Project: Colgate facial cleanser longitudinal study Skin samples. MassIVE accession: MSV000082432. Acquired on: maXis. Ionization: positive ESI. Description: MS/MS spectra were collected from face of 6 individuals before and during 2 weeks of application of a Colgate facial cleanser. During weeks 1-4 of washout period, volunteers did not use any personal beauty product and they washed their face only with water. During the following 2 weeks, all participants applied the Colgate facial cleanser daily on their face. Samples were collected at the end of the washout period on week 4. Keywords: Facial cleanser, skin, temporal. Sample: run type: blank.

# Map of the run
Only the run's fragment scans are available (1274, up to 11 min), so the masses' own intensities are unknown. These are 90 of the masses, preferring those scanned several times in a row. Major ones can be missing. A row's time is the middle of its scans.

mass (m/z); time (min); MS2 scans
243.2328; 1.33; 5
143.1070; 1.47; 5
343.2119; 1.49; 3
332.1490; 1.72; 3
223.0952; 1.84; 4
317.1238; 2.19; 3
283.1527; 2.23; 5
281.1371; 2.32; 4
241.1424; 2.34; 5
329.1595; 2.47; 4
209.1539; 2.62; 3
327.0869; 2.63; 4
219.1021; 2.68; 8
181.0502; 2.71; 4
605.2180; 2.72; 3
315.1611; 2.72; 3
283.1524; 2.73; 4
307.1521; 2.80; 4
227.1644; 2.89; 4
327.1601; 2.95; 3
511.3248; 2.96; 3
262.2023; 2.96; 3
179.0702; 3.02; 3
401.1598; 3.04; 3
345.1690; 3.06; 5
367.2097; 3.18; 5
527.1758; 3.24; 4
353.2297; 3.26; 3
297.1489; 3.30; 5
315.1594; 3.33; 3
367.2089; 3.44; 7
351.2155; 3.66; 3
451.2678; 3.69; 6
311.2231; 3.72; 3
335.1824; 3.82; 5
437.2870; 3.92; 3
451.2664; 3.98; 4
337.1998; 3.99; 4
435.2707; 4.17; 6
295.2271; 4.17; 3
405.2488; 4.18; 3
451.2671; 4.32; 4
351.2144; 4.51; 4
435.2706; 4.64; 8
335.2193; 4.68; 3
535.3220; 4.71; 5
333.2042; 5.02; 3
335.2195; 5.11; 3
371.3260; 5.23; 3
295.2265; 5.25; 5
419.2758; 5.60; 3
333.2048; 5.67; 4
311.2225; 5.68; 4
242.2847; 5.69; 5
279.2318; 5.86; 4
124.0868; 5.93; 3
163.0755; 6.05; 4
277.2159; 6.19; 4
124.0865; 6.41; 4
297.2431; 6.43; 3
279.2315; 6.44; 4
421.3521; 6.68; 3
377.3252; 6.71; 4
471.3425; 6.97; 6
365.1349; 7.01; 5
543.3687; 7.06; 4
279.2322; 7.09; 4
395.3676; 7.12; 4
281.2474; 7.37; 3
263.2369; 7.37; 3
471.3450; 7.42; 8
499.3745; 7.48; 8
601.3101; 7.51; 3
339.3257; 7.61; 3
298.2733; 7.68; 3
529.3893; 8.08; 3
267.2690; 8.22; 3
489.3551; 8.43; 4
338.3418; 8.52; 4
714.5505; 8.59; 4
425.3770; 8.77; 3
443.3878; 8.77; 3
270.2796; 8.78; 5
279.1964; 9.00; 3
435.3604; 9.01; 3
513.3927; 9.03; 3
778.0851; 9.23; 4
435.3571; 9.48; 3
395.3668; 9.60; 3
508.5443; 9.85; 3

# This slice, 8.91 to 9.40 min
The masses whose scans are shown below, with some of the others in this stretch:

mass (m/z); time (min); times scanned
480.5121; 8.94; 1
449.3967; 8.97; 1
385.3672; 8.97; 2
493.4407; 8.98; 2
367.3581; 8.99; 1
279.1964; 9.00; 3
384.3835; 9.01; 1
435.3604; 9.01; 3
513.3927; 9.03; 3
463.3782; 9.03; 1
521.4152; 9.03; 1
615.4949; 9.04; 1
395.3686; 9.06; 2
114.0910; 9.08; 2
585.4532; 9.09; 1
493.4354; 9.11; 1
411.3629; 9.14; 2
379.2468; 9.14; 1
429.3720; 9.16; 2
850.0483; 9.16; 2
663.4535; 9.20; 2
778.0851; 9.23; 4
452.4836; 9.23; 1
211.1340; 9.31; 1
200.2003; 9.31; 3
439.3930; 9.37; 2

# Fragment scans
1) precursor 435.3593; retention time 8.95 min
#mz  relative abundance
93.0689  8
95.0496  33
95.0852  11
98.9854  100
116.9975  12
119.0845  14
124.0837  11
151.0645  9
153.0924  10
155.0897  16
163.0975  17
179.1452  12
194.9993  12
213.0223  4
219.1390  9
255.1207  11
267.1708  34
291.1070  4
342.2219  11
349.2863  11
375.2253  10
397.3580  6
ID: Likely formula C24H51O4P ([M+H]+, ion C24H52O4P+).

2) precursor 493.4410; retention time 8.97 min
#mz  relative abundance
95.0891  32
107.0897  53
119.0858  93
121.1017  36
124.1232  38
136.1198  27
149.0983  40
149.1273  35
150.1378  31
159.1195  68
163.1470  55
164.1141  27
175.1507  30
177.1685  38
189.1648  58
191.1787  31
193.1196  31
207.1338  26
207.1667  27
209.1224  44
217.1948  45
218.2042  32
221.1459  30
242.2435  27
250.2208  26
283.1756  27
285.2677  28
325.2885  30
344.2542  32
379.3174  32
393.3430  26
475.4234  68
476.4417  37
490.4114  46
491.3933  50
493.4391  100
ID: By mass alone: 149.1273 C6H17N2O2+, 121.1017 C9H13+, 119.0858 C9H11+.

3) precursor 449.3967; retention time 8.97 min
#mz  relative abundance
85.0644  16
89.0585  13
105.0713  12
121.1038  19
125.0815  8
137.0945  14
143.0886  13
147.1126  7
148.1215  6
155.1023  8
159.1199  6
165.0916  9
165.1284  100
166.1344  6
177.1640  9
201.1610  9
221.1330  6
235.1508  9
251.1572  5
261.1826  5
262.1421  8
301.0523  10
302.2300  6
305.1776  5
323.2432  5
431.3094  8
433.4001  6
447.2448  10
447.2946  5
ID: By mass alone: 165.1284 C11H17O+, 89.0585 C4H9O2+.

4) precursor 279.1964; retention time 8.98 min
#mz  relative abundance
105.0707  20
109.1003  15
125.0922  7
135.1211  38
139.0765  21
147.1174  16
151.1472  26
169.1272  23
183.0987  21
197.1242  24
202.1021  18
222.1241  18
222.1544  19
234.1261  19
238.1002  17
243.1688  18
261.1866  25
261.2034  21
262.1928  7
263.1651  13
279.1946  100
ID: Best ion formula, uncertain: C17H27O3+. A better scan would help confirm this.

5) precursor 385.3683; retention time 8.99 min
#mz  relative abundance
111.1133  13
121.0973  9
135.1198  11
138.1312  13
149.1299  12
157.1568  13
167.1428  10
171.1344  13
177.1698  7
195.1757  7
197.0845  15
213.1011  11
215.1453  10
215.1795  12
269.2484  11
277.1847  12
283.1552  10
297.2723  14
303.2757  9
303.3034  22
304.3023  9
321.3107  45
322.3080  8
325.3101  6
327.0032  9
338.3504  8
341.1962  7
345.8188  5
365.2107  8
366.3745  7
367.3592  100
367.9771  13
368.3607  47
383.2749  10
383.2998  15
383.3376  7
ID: Best ion formula, uncertain: C24H49O3+.

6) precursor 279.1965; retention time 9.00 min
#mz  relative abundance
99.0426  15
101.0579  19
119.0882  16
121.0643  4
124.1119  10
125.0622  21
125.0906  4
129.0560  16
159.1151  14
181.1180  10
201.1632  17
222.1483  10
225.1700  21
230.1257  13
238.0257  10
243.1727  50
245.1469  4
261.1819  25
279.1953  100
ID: Best ion formula, uncertain: C17H27O3+. A better scan would help confirm this.

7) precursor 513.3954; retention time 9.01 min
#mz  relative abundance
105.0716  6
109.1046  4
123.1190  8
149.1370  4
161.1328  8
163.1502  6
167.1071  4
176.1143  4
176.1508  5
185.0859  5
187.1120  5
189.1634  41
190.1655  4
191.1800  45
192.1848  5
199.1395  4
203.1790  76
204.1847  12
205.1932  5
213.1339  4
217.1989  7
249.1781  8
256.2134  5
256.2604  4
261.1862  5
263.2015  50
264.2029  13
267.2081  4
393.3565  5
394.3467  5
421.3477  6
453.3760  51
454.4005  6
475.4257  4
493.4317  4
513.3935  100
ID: The ion is C33H53O4+. A better scan would help confirm this.
Peak formulas, by exact mass: 513.3935 = C33H53O4+ (precursor) | 421.3477 = C30H45O+ (C3H8O3 lost) | 267.2081 = C20H27+ | 263.2015 = C17H27O2+ | 261.1862 = C17H25O2+ | 205.1932 = C15H25+ | 203.1790 = C15H23+ | 191.1800 = C14H23+ | 189.1634 = C14H21+ | 187.1120 = C13H15O+ | 167.1071 = C10H15O2+ | 161.1328 = C12H17+

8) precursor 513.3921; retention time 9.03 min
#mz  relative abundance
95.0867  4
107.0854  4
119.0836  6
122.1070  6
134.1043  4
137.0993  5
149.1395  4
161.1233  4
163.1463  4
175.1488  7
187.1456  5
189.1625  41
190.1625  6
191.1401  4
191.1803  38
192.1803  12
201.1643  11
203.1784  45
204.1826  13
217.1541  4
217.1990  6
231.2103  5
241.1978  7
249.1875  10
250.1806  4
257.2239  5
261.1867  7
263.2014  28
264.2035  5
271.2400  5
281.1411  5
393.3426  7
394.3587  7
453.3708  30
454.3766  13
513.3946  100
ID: The ion is C33H53O4+. Class: Prenol lipids.
Peak formulas, by exact mass: 513.3946 = C33H53O4+ (precursor) | 453.3708 = C31H49O2+ (C2H4O2 lost) | 271.2400 = C20H31+ | 263.2014 = C17H27O2+ | 257.2239 = C19H29+ | 231.2103 = C17H27+ | 203.1784 = C15H23+ | 201.1643 = C15H21+ | 191.1803 = C14H23+ | 189.1625 = C14H21+ | 175.1488 = C13H19+ | 107.0854 = C8H11+ | 95.0867 = C7H11+

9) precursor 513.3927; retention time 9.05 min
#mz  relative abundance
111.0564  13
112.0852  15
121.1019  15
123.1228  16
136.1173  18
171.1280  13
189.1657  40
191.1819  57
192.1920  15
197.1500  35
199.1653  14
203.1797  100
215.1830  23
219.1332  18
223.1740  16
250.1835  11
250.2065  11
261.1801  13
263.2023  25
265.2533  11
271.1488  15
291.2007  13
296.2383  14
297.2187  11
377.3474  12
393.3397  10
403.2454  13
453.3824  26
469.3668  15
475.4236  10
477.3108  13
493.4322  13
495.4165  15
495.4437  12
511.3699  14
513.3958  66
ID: Best ion formula, uncertain: C33H53O4+. Some main peaks are unassigned, so the spectrum may be mixed.

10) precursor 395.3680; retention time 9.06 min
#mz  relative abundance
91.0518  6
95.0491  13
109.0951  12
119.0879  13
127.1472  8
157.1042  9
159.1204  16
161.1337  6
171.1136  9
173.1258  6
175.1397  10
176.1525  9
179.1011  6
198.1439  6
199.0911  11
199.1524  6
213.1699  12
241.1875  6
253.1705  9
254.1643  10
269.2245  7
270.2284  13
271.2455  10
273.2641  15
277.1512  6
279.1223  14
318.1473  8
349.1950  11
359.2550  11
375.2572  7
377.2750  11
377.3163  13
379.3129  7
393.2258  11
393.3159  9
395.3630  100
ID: Best ion formula, uncertain: C29H47+. A better scan would help confirm this. Some main peaks are unassigned, so the spectrum may be mixed.

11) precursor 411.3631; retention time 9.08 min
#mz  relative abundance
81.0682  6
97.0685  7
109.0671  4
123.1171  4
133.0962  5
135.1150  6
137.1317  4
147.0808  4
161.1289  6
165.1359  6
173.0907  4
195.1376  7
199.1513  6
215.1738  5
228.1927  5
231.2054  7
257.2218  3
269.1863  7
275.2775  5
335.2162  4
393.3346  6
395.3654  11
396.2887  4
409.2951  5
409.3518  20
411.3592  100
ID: Best ion formula, uncertain: C29H47O+. A better scan would help confirm this.

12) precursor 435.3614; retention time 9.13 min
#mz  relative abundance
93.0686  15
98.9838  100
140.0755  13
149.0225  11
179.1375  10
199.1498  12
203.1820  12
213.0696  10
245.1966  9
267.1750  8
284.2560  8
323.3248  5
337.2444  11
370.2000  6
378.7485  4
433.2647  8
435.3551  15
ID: Tentatively Tris(2-ethylhexyl)phosphate, CCCCC(CC)COP(=O)(OCC(CC)CCCC)OCC(CC)CCCC or a related isomer (C24H51O4P, [M+H]+). Class: Organic phosphoric acids and derivatives.
Ranked candidates for C24H51O4P [M+H]+: Tris(2-ethylhexyl)phosphate, CCCCC(CC)COP(=O)(OCC(CC)CCCC)OCC(CC)CCCC (43%) | something else (57%)
Peak formulas, by exact mass: 435.3551 = C24H52O4P+ (precursor) | 98.9838 = H4O4P+ | 93.0686 = C7H9+

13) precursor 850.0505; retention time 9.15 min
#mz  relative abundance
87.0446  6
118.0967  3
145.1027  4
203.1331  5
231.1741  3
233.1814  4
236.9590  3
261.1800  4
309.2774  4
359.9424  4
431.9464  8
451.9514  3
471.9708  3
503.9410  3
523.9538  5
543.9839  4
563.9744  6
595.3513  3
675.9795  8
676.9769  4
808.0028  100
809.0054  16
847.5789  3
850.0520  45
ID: Neutral losses: C3H6 to 808.0028. By mass alone: 87.0446 C4H7O2+.

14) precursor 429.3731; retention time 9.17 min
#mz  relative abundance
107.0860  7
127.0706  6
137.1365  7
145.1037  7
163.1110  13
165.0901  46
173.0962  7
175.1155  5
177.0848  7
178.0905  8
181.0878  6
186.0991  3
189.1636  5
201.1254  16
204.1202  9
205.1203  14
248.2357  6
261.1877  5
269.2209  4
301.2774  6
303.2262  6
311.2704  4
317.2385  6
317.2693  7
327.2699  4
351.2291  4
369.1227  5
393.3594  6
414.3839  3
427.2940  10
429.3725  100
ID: Best ion formula, uncertain: C29H49O2+.

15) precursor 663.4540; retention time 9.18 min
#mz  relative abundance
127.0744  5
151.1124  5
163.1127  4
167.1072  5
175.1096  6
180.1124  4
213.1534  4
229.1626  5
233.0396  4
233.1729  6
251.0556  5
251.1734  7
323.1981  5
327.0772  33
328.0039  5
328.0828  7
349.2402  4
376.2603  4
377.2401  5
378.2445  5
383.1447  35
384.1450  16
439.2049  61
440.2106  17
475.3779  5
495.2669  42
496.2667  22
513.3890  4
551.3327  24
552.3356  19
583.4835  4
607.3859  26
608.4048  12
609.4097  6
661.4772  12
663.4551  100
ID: By mass alone: 163.1127 C11H15O+, 151.1124 C10H15O+.

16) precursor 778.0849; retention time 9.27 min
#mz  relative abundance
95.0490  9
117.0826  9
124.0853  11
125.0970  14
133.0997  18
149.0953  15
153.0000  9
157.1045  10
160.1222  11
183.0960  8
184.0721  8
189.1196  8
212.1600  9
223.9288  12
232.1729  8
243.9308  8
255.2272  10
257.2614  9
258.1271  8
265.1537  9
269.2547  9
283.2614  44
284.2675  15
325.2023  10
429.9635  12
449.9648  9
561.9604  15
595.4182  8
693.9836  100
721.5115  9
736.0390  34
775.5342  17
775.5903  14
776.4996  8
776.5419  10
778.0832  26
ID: Neutral losses: C3H6 to 736.0390. By mass alone: 125.0970 C8H13O+.

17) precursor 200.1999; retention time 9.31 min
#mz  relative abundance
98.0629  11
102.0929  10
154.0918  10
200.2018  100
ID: Best ion formula, uncertain: C12H26NO+.

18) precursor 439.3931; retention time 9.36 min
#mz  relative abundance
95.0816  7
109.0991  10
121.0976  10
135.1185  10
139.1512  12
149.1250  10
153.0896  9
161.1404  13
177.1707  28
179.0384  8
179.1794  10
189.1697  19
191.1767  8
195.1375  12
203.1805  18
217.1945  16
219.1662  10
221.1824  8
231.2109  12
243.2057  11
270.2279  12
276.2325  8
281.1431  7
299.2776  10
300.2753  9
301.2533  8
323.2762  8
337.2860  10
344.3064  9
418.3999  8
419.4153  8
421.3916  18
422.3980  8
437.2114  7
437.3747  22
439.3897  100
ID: Best ion formula, uncertain: C31H51O+. A better scan would help confirm this.

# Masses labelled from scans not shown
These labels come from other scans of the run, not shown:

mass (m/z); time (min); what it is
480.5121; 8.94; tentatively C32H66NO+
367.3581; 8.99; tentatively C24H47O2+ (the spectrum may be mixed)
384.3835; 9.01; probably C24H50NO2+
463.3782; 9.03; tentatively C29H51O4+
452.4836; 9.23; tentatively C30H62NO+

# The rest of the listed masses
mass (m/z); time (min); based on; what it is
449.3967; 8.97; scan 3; not assigned
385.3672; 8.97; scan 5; tentatively C24H49O3+
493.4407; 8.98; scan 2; not assigned
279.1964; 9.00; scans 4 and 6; tentatively C17H27O3+
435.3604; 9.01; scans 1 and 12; tentatively Tris(2-ethylhexyl)phosphate or an isomer, C24H51O4P [M+H]+, usually a lab contaminant
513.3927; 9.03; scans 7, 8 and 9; probably C33H53O4+
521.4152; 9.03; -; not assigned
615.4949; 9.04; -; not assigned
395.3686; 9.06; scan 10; tentatively C29H47+ (the spectrum may be mixed)
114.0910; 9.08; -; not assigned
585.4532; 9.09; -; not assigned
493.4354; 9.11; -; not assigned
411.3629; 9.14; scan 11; tentatively C29H47O+
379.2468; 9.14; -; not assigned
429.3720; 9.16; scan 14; tentatively C29H49O2+
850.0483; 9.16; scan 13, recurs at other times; not assigned (perhaps background, or a peak's tail)
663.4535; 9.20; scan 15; not assigned
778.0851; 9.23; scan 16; not assigned
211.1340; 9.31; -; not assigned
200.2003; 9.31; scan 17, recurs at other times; tentatively C12H26NO+ (perhaps background, or a peak's tail)
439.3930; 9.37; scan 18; tentatively C31H51O+